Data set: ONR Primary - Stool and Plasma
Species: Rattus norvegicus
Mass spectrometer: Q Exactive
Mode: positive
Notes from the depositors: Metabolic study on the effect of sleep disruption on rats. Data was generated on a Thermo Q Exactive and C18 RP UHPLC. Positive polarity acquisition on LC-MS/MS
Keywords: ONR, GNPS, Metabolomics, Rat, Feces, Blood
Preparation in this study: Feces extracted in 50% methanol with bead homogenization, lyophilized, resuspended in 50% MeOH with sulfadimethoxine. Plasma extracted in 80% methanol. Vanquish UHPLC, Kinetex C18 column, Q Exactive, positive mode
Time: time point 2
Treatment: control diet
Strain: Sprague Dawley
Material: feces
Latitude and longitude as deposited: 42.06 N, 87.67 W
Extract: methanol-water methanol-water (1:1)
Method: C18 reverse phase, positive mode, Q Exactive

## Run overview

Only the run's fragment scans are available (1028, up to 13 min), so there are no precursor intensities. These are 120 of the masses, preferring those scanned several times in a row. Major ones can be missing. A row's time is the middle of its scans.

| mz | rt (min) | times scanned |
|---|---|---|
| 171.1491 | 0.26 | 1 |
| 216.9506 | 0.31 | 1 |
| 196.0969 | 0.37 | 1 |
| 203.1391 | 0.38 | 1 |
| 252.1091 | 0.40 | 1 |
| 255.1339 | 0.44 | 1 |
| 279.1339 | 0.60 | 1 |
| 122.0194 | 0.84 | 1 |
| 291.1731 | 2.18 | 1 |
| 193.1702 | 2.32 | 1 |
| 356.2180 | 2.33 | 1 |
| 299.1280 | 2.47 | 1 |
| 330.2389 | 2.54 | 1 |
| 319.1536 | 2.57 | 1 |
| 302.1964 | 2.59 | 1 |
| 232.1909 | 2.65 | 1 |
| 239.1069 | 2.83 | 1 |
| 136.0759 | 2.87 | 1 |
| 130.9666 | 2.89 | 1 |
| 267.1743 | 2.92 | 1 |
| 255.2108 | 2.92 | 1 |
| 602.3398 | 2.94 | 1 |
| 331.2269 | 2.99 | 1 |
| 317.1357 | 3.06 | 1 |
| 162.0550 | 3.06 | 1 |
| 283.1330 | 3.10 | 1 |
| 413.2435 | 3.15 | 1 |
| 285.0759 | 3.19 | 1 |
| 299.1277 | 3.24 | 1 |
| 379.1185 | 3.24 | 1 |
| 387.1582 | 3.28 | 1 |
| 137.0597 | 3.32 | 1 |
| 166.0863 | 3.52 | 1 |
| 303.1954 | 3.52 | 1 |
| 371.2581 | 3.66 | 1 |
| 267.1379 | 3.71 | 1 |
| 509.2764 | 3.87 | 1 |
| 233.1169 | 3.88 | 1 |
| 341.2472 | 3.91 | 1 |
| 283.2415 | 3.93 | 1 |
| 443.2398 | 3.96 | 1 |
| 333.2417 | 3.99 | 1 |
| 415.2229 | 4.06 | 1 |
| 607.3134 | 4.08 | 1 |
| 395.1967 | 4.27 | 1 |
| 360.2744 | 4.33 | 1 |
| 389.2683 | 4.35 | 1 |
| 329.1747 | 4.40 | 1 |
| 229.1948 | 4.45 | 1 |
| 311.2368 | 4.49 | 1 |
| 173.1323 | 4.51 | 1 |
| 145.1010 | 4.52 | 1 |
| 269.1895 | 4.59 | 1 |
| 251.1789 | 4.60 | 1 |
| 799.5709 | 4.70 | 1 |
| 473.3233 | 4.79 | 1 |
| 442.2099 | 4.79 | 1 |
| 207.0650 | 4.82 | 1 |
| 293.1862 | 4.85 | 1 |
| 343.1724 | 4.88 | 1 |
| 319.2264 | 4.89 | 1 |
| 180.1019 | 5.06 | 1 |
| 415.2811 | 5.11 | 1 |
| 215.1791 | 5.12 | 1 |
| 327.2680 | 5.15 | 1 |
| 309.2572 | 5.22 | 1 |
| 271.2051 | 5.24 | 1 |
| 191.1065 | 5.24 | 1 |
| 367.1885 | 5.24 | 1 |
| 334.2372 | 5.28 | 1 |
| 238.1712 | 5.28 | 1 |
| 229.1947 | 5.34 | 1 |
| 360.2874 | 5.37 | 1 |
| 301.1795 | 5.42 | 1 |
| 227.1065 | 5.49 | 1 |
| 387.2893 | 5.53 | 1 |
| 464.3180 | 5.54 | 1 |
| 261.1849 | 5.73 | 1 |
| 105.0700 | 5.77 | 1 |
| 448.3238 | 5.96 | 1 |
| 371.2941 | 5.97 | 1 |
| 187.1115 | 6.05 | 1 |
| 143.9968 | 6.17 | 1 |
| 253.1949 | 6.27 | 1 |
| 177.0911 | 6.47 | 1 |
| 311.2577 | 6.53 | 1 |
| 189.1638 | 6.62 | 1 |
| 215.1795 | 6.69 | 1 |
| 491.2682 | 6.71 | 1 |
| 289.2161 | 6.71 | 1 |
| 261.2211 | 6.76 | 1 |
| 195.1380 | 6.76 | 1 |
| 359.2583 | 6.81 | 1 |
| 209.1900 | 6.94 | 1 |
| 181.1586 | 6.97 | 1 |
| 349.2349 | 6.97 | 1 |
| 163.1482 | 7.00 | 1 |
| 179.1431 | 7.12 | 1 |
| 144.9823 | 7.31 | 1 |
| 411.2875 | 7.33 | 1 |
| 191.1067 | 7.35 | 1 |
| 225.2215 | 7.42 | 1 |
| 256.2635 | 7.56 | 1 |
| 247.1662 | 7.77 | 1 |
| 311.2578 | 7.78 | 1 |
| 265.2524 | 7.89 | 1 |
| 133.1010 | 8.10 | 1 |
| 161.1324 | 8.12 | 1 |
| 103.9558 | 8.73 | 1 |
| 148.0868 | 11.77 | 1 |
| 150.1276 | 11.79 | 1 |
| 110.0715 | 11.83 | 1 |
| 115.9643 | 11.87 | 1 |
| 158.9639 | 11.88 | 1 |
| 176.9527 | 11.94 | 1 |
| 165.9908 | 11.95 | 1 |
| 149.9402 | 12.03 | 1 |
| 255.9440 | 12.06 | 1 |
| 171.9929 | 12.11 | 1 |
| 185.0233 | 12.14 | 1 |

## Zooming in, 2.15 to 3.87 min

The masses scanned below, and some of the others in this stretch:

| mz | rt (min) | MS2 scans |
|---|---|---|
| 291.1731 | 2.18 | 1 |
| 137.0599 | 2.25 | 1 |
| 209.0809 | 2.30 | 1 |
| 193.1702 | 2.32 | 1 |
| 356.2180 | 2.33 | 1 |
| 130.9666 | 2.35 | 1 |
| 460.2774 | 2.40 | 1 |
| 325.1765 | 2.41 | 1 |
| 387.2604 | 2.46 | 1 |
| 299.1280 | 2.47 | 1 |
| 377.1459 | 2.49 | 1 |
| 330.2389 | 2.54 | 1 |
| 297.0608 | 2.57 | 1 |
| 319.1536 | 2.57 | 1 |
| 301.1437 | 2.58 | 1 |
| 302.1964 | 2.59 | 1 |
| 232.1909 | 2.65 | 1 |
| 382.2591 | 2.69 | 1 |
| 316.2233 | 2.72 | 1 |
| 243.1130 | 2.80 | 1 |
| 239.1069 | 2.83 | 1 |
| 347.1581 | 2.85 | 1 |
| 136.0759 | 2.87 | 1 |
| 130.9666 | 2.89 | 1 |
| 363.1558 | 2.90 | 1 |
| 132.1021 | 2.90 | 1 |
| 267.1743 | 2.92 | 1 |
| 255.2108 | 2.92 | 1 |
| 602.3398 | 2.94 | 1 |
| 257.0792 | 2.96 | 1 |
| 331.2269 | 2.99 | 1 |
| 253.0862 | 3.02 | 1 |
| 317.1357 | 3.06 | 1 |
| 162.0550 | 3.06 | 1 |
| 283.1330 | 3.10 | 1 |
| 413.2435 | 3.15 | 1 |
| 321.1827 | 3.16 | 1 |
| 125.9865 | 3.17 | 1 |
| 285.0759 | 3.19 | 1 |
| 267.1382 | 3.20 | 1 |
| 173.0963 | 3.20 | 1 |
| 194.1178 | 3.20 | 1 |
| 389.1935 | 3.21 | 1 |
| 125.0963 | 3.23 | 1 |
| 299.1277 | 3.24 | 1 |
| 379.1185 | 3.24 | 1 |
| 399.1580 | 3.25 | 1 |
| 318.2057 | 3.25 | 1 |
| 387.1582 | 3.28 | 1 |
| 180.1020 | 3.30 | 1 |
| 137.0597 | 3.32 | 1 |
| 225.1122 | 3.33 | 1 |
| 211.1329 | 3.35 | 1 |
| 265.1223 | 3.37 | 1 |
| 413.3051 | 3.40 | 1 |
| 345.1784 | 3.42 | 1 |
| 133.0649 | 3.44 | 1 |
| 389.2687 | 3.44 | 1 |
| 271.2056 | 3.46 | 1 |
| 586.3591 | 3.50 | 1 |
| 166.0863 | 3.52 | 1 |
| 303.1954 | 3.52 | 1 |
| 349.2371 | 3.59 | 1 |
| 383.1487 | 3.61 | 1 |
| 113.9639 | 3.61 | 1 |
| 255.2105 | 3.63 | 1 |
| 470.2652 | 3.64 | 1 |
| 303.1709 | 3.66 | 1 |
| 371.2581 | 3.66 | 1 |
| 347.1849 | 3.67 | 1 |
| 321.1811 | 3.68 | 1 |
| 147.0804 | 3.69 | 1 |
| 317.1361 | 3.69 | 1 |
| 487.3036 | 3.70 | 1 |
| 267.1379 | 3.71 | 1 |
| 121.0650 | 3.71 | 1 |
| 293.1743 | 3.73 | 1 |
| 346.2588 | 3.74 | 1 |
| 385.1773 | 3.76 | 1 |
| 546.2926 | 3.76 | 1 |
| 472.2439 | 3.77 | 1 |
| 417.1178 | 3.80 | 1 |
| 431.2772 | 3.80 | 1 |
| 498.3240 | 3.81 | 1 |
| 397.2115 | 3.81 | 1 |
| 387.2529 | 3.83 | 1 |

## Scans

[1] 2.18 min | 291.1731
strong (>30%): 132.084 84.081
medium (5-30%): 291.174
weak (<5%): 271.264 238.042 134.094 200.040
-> Ion C13H27N2O3S+, likely [M+H]+ of C13H26N2O3S; structure open. (p = 0.86). Likely class: Carboxylic acids and derivatives. This scan alone may not settle the call.
Fragment ions: 84.081 = C5H10N+; 132.084 = C6H14NS+; 291.174 = C13H27N2O3S+ (precursor)

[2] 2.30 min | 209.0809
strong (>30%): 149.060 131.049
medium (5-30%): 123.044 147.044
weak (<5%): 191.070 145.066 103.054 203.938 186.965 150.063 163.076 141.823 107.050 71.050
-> Ion formula C11H13O4+; adduct and structure open. (p = 1.00).
Fragment ions: 103.054 = C8H7+; 123.044 = C7H7O2+ loss of C4H6O2; 131.049 = C9H7O+ loss of C2H6O3; 145.066 = C10H9O+ loss of CH2O2 + H2O; 147.044 = C9H7O2+ loss of C2H6O2; 149.060 = C9H9O2+ loss of C2H4O2; 191.070 = C11H11O3+ loss of H2O

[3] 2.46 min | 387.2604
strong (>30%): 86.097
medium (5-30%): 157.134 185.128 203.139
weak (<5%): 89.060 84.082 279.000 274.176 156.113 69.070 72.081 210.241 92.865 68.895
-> Ion C18H35N4O5+, likely [M+H]+ of C18H34N4O5; structure open. (p = 0.93). Likely class: Polypeptides.
Possible structures for C18H34N4O5 [M+H]+ (probability): CCC(C)C(N)C(=O)NC(C)C(=O)NC(C)C(=O)NC(C(=O)O)C(C)CC 0.05; CC(C)CC(N)C(=O)NC(C)C(=O)NC(C)C(=O)NC(CC(C)C)C(=O)O (in silico) 0.04; CC(C)CC(NC(=O)C(C)NC(=O)C(CC(C)C)NC(=O)C(C)N)C(=O)O 0.04; other 0.87
Fragment ions: 86.097 = C5H12N+; 157.134 = C8H17N2O+; 185.128 = C9H17N2O2+; 203.139 = C9H19N2O3+

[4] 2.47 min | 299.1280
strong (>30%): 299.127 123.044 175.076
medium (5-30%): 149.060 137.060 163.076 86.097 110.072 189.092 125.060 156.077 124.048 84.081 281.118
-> Level 4: C18H19O4+.
Fragment ions: 123.044 = C7H7O2+; 125.060 = C7H9O2+; 137.060 = C8H9O2+; 149.060 = C9H9O2+; 163.076 = C10H11O2+; 175.076 = C11H11O2+; 189.092 = C12H13O2+; 281.118 = C18H17O3+ loss of H2O; 299.127 = C18H19O4+ (precursor)

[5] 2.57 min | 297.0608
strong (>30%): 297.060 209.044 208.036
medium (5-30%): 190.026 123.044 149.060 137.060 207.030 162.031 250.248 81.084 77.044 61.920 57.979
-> Best ion formula, uncertain: C13H13O8+. (p = 0.51).
Possible structures for C13H12O8 [M+H]+ (probability): 5,8-dihydroxy-3,6,7-trimethoxynaphthalene-1,2,4-trione, COc1c(O)c2c(c(O)c1OC)C(=O)C(OC)C(=O)C2=O 0.11; 4,5,8-trihydroxy-3,6,7-trimethoxynaphthalene-1,2-dione, COC1=C(O)c2c(O)c(OC)c(OC)c(O)c2C(=O)C1=O 0.08; other 0.81
Fragment ions: 123.044 = C7H7O2+; 137.060 = C8H9O2+; 149.060 = C9H9O2+; 190.026 = C10H6O4+•; 207.030 = C10H7O5+ loss of C3H6O3; 208.036 = C10H8O5+•; 209.044 = C10H9O5+ loss of C3H4O3; 297.060 = C13H13O8+ (precursor)

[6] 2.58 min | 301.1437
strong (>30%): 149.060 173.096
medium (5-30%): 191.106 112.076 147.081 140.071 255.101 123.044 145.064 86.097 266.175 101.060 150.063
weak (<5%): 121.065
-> Ion formula C18H21O4+; adduct and structure open. (p = 0.99).
Fragment ions: 101.060 = C5H9O2+; 121.065 = C8H9O+; 123.044 = C7H7O2+; 145.064 = C10H9O+; 147.081 = C10H11O+; 149.060 = C9H9O2+; 173.096 = C12H13O+; 191.106 = C12H15O2+; 255.101 = C16H15O3+ loss of C2H6O

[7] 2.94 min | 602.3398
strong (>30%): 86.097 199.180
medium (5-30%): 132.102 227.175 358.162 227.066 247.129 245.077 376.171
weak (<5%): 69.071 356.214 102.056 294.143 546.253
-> Ion C27H48N5O10+, likely [M+H]+ of C27H47N5O10; structure open. (p = 0.97).
Fragment ions: 69.071 = C5H9+; 86.097 = C5H12N+; 132.102 = C6H14NO2+; 199.180 = C11H23N2O+; 227.066 = C9H11N2O5+; 227.175 = C12H23N2O2+; 245.077 = C9H13N2O6+; 247.129 = C10H19N2O5+; 358.162 = C15H24N3O7+; 376.171 = C15H26N3O8+

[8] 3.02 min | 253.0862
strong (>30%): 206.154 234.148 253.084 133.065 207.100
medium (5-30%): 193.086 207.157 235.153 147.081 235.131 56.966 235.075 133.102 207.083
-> Small ions: 133.102 C10H13+.

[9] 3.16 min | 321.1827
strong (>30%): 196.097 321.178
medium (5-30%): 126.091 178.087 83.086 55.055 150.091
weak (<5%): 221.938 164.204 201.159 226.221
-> Small ions: 126.091 C7H12NO+.

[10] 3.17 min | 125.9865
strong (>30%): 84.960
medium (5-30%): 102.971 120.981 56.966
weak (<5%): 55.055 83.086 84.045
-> Likely calcium adduct ion: CaC3H4NO2+. (p = 0.65)

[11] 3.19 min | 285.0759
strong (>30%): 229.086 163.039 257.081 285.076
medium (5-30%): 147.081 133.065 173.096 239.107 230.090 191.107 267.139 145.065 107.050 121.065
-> Likely Prunetin, COc1cc(O)c2c(=O)c(-c3ccc(O)cc3)coc2c1 or a close isomer (C16H12O5, [M+H]+). (p = 0.71). Likely class: Isoflavonoids.
Possible structures for C16H12O5 [M+H]+ (probability): Prunetin, COc1cc(O)c2c(=O)c(-c3ccc(O)cc3)coc2c1 0.48; other 0.52
Fragment ions: 107.050 = C7H7O+; 121.065 = C8H9O+; 133.065 = C9H9O+; 145.065 = C10H9O+; 163.039 = C9H7O3+; 229.086 = C14H13O3+ loss of C2O2; 257.081 = C15H13O4+ loss of CO; 285.076 = C16H13O5+ (precursor)

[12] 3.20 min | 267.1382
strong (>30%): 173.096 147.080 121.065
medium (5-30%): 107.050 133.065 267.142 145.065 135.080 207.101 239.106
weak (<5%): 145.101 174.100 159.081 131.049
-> Best ion formula, uncertain: C18H19O2+. This scan alone may not settle the call. (p = 0.89).
Possible structures for C18H18O2 [M+H]+ (probability): C=CCc1ccc2c(c1)C(C)C(c1ccc(O)cc1)O2 0.18; Dienestrol, CC=C(C(=CC)c1ccc(O)cc1)c1ccc(O)cc1 0.03; other 0.79
Fragment ions: 107.050 = C7H7O+; 121.065 = C8H9O+; 133.065 = C9H9O+; 135.080 = C9H11O+; 145.065 = C10H9O+; 145.101 = C11H13+; 147.080 = C10H11O+; 173.096 = C12H13O+ loss of C6H6O; 239.106 = C16H15O2+ loss of C2H4

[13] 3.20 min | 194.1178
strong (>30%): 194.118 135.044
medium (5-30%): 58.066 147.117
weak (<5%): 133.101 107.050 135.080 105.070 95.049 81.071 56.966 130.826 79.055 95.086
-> [M]+ of C11H16NO2; best candidate, uncertain: (4-carboxyphenyl)methyl-trimethylazanium, C[N+](C)(C)Cc1ccc(C(=O)O)cc1. (p = 0.55).
Possible structures for C11H16NO2 [M]+ (probability): (4-carboxyphenyl)methyl-trimethylazanium, C[N+](C)(C)Cc1ccc(C(=O)O)cc1 0.55; (3-carboxyphenyl)methyl-trimethylazanium, C[N+](C)(C)Cc1cccc(C(=O)O)c1 0.06; other 0.39
Fragment ions: 58.066 = C3H8N+; 81.071 = C6H9+; 95.049 = C6H7O+ loss of C5H9NO; 105.070 = C8H9+ loss of C3H7NO2; 107.050 = C7H7O+ loss of C4H9NO; 133.101 = C10H13+ loss of CH3NO2; 135.044 = C8H7O2+ loss of C3H9N; 135.080 = C9H11O+ loss of C2H5NO; 194.118 = C11H16NO2+ (precursor)

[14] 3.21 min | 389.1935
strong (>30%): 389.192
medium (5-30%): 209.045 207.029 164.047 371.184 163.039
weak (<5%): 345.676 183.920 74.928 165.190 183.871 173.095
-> Best ion formula, uncertain: C20H30NaO6+. (p = 0.72).
Fragment ions: 163.039 = C9H7O3+; 164.047 = C9H8O3+•; 207.029 = C10H7O5+; 209.045 = C10H9O5+; 371.184 = C20H28NaO5+ loss of H2O; 389.192 = C20H30NaO6+ (precursor)

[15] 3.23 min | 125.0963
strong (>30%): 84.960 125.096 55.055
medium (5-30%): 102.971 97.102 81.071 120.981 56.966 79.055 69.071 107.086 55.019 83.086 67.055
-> Ion C8H13O+, likely [M+H]+ of C8H12O; structure open.

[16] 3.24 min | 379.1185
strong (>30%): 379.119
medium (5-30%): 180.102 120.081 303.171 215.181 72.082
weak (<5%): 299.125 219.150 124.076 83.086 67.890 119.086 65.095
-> Small ions: 120.081 C8H10N+, 119.086 C9H11+, 83.086 C6H11+. Commonly read as 120.081 (phenylalanine immonium), though other structures fit.

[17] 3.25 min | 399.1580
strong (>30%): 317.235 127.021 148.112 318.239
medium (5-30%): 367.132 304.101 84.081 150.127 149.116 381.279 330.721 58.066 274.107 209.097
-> Mass differences fit CH4O to 367.132. Small ions: 150.127 C10H16N+, 148.112 C10H14N+, 84.081 C5H10N+. Commonly read as 84.081 (lysine or pipecolate immonium), though other structures fit.

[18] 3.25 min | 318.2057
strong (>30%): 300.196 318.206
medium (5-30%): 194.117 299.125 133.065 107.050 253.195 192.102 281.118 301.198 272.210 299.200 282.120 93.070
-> Best ion formula, uncertain: C19H28NO3+. (p = 0.72).
Fragment ions: 93.070 = C7H9+; 107.050 = C7H7O+; 133.065 = C9H9O+; 192.102 = C11H14NO2+; 194.117 = C11H16NO2+; 300.196 = C19H26NO2+ loss of H2O; 318.206 = C19H28NO3+ (precursor)

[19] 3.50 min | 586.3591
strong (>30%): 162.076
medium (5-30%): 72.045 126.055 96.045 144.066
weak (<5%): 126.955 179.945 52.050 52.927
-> Small ions: 162.076 C6H12NO4+, 144.066 C6H10NO3+, 126.055 C6H8NO2+, 96.045 C5H6NO+. Tentative formulas, best first: C30H52NO10+ 0.41.

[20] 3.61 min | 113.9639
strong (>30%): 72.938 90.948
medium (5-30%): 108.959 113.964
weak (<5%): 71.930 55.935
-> Likely iron adduct ion: FeC2H4NO+. (p = 0.97)

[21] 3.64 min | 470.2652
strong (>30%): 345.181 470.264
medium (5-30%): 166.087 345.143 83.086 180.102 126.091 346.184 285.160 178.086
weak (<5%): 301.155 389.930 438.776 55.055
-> Best ion formula, uncertain: C26H36N3O5+. Possibly formed in the source. (p = 0.85).
Fragment ions: 83.086 = C6H11+; 126.091 = C7H12NO+; 166.087 = C9H12NO2+; 178.086 = C10H12NO2+; 180.102 = C10H14NO2+; 285.160 = C17H21N2O2+; 301.155 = C17H21N2O3+; 345.181 = C19H25N2O4+; 470.264 = C26H36N3O5+ (precursor)

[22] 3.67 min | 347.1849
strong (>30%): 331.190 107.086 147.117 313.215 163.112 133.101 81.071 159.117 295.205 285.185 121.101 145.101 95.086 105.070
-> Ion formula C20H27O5+; adduct and structure open. (p = 0.92).
Fragment ions: 81.071 = C6H9+; 95.086 = C7H11+; 105.070 = C8H9+; 107.086 = C8H11+; 121.101 = C9H13+; 133.101 = C10H13+; 145.101 = C11H13+; 147.117 = C11H15+; 159.117 = C12H15+; 163.112 = C11H15O+; 285.185 = C19H25O2+ loss of CH2O3

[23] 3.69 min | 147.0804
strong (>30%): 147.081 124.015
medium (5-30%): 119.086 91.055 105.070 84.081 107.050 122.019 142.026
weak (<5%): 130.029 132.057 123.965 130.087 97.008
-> Mass differences fit CO to 119.086, C2H2O to 105.070. Small ions: 119.086 C9H11+, 107.050 C7H7O+, 105.070 C8H9+, 91.055 C7H7+, 84.081 C5H10N+. Commonly read as 91.055 (benzyl or tropylium), 84.081 (lysine or pipecolate immonium), though other structures fit.

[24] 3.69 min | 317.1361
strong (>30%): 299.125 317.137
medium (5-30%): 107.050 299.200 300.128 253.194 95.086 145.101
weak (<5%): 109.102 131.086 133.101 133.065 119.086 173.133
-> Ion C16H22NaO5+, likely [M+Na]+ of C16H22O5; structure open. (p = 0.73).
Fragment ions: 95.086 = C7H11+; 107.050 = C7H7O+; 109.102 = C8H13+; 131.086 = C10H11+; 133.101 = C10H13+; 145.101 = C11H13+; 299.125 = C16H20NaO4+ loss of H2O; 317.137 = C16H22NaO5+ (precursor)

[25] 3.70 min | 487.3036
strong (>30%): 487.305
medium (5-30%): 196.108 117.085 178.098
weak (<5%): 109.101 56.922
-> Best ion formula, uncertain: C25H39N6O4+. This scan alone may not settle the call. (p = 0.85).
Fragment ions: 109.101 = C8H13+; 178.098 = C9H12N3O+; 196.108 = C9H14N3O2+; 487.305 = C25H39N6O4+ (precursor)

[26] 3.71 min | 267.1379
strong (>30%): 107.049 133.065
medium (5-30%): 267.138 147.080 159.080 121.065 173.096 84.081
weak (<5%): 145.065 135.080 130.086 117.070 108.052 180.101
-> Ion C18H19O2+, likely [M+H]+ of C18H18O2; structure open. (p = 0.78).
Possible structures for C18H18O2 [M+H]+ (probability): 4b,5,6,10b,11,12-hexahydrochrysene-2,8-diol, Oc1ccc2c(c1)CCC1c3ccc(O)cc3CCC21 0.08; Oc1ccc2c(c1)CCC1(C2)Cc2ccc(O)cc2C1 0.05; Oc1ccc2c(c1)CC1(CC2)Cc2ccc(O)cc2C1 0.04; other 0.83
Fragment ions: 107.049 = C7H7O+; 121.065 = C8H9O+; 133.065 = C9H9O+; 147.080 = C10H11O+; 159.080 = C11H11O+; 173.096 = C12H13O+ loss of C6H6O; 267.138 = C18H19O2+ (precursor)

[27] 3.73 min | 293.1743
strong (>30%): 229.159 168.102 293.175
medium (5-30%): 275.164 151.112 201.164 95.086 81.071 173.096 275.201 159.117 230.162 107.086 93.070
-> Best ion formula, uncertain: C17H25O4+. (p = 0.80).
Fragment ions: 81.071 = C6H9+; 93.070 = C7H9+; 95.086 = C7H11+; 107.086 = C8H11+; 151.112 = C10H15O+; 159.117 = C12H15+; 173.096 = C12H13O+; 201.164 = C15H21+ loss of C2H4O4; 229.159 = C16H21O+ loss of CH2O2 + H2O; 275.164 = C17H23O3+ loss of H2O; 293.175 = C17H25O4+ (precursor)

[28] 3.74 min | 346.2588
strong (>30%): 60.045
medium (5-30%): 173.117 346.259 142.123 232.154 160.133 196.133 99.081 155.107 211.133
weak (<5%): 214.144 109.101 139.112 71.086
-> Small ions: 173.117 C9H17O3+, 160.133 C8H18NO2+, 155.107 C9H15O2+, 142.123 C8H16NO+, 99.081 C6H11O+.

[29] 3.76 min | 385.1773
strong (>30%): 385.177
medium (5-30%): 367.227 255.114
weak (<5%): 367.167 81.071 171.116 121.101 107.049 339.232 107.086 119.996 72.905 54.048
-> Best ion formula, uncertain: C21H30KO4+. This ion alone may not settle the call. (p = 0.74).
Fragment ions: 81.071 = C6H9+; 107.049 = C7H7O+; 107.086 = C8H11+; 121.101 = C9H13+; 255.114 = C15H20KO+; 367.167 = C21H28KO3+ loss of H2O; 385.177 = C21H30KO4+ (precursor)

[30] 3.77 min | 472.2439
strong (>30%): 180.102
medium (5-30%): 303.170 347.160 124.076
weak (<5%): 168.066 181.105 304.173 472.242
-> Best ion formula, uncertain: C25H34N3O6+. This ion alone may not settle the call. (p = 0.55).
Fragment ions: 124.076 = C7H10NO+; 168.066 = C8H10NO3+; 180.102 = C10H14NO2+; 303.170 = C17H23N2O3+; 347.160 = C18H23N2O5+; 472.242 = C25H34N3O6+ (precursor)

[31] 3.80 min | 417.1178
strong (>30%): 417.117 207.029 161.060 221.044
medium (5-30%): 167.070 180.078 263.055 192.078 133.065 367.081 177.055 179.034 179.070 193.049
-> Ion C21H21O9+, likely [M+H]+ of C21H20O9; structure open. (p = 0.99).
Possible structures for C21H20O9 [M+H]+ (probability): Cleomiscosin C, COc1cc(C2Oc3c(OC)cc4ccc(=O)oc4c3OC2CO)cc(OC)c1O 0.14; Clemiscosin D, COc1cc(C2Oc3c(c(OC)cc4ccc(=O)oc34)OC2CO)cc(OC)c1O 0.07; Aleuritin, COc1cc(C2Oc3c(OC)cc4oc(=O)ccc4c3OC2CO)cc(OC)c1O 0.04; other 0.75
Fragment ions: 133.065 = C9H9O+; 161.060 = C10H9O2+; 167.070 = C9H11O3+; 177.055 = C10H9O3+; 179.034 = C9H7O4+; 179.070 = C10H11O3+; 180.078 = C10H12O3+•; 192.078 = C11H12O3+•; 193.049 = C10H9O4+; 207.029 = C10H7O5+; 221.044 = C11H9O5+; 263.055 = C13H11O6+; 367.081 = C20H15O7+; 417.117 = C21H21O9+ (precursor)

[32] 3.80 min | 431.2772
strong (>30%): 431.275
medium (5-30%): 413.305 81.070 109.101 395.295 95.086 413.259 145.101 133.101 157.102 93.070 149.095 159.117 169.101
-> Best ion formula, uncertain: C24H40NaO5+. This scan alone may not settle the call. (p = 0.79).
Fragment ions: 81.070 = C6H9+; 93.070 = C7H9+; 95.086 = C7H11+; 109.101 = C8H13+; 133.101 = C10H13+; 145.101 = C11H13+; 149.095 = C10H13O+; 157.102 = C12H13+; 159.117 = C12H15+; 169.101 = C13H13+; 431.275 = C24H40NaO5+ (precursor)

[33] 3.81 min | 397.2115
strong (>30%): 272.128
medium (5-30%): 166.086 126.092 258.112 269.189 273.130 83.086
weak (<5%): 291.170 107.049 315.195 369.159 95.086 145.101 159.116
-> Small ions: 126.092 C7H12NO+, 83.086 C6H11+. Tentative formulas, best first: C23H29N2O4+ 0.22.

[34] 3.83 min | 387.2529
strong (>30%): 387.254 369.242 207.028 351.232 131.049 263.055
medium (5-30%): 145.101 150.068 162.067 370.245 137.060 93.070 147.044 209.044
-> Mass differences fit H2O to 369.242, 2 H2O to 351.232. Small ions: 145.101 C11H13+, 93.070 C7H9+.

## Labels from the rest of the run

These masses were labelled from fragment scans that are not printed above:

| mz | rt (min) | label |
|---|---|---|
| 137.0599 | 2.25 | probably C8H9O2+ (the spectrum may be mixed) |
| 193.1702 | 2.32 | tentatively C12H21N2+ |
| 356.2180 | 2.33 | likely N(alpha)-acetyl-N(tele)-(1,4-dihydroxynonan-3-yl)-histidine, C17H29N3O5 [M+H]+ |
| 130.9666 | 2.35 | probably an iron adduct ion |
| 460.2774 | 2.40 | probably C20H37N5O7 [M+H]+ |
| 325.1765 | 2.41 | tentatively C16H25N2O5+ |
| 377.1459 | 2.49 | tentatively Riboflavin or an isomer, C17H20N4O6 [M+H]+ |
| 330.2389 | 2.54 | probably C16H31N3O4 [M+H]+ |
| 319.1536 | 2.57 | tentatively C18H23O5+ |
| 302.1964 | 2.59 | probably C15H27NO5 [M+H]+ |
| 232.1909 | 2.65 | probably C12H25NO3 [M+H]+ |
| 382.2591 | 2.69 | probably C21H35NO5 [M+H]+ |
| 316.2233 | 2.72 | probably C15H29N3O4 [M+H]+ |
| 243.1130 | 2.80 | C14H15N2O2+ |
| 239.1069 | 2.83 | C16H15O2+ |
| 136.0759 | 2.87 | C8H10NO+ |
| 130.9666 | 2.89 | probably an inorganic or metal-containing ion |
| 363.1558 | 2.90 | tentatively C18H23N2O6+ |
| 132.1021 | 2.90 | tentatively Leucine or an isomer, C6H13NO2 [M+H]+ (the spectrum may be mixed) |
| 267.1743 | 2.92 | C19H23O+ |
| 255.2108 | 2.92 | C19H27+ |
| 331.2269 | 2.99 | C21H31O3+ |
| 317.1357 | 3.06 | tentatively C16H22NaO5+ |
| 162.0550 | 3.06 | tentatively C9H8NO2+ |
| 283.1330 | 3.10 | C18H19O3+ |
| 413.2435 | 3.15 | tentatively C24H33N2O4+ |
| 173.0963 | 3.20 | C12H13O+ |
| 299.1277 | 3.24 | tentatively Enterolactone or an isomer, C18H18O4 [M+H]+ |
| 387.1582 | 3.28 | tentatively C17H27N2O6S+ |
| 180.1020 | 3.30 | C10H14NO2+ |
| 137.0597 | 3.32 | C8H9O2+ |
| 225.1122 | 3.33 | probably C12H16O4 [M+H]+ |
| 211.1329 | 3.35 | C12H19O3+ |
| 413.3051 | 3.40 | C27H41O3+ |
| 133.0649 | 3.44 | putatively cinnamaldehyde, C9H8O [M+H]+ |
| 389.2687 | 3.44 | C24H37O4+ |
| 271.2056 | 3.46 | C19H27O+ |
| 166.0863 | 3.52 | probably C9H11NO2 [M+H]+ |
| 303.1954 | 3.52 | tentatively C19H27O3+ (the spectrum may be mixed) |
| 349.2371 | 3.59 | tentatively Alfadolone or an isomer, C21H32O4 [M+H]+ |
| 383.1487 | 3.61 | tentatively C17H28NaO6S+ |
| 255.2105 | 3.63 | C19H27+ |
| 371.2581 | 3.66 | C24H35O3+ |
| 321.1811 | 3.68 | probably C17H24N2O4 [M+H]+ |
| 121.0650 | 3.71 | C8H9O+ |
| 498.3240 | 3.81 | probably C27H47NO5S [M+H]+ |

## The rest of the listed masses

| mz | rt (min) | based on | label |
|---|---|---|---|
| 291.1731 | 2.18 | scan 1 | probably C13H26N2O3S [M+H]+ |
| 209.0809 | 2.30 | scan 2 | C11H13O4+ |
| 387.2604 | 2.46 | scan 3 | probably C18H34N4O5 [M+H]+ |
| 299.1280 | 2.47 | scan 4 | C18H19O4+ |
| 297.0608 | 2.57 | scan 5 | tentatively C13H13O8+ |
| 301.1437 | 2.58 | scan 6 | C18H21O4+ |
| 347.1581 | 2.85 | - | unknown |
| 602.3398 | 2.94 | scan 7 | probably C27H47N5O10 [M+H]+ |
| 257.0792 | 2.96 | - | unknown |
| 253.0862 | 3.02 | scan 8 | unknown |
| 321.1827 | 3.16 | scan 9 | unknown |
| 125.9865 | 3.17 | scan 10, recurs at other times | probably a calcium adduct ion (perhaps background, or a peak's tail) |
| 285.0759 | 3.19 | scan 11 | likely Prunetin or an isomer, C16H12O5 [M+H]+ |
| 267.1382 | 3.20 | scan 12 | tentatively C18H19O2+ |
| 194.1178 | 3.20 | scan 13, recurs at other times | tentatively (4-carboxyphenyl)methyl-trimethylazanium, C11H16NO2 [M]+, usually a lab contaminant (perhaps background, or a peak's tail) |
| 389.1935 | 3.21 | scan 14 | tentatively C20H30NaO6+ |
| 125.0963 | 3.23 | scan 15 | probably C8H12O [M+H]+ |
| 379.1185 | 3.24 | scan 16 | unknown |
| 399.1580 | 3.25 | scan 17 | unknown |
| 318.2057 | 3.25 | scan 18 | tentatively C19H28NO3+ |
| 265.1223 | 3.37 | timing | probably [2M+H]+ of the molecule that gives 133.0649 (putatively cinnamaldehyde) |
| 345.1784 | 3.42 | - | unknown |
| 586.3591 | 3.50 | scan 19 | unknown |
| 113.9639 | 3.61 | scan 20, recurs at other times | probably an iron adduct ion (perhaps background, or a peak's tail) |
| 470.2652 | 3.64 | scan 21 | tentatively C26H36N3O5+ |
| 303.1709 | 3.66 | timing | probably [M+H-H2O]+ of the molecule that gives 321.1811 (C17H24N2O4) |
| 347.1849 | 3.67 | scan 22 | C20H27O5+ |
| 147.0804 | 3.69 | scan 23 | unknown |
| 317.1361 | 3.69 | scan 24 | probably C16H22O5 [M+Na]+ |
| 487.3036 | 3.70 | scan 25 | tentatively C25H39N6O4+ |
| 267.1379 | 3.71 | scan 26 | probably C18H18O2 [M+H]+ |
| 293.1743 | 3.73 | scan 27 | tentatively C17H25O4+ |
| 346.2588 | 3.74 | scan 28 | unknown |
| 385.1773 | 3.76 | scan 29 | tentatively C21H30KO4+ |
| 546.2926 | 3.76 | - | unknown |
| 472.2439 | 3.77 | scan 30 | tentatively C25H34N3O6+ |
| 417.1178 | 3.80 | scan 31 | probably C21H20O9 [M+H]+ |
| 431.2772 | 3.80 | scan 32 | tentatively C24H40NaO5+ |
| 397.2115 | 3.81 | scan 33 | unknown |
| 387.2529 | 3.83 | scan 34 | unknown |

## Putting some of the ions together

- At 3.44 min, 2 masses probably come from one molecule, putatively cinnamaldehyde (C9H8O): 133.0649 [M+H]+ and 265.1223 [2M+H]+.
- At 3.68 min, 2 masses probably come from one molecule, C17H24N2O4: 321.1811 [M+H]+ and 303.1709 [M+H-H2O]+.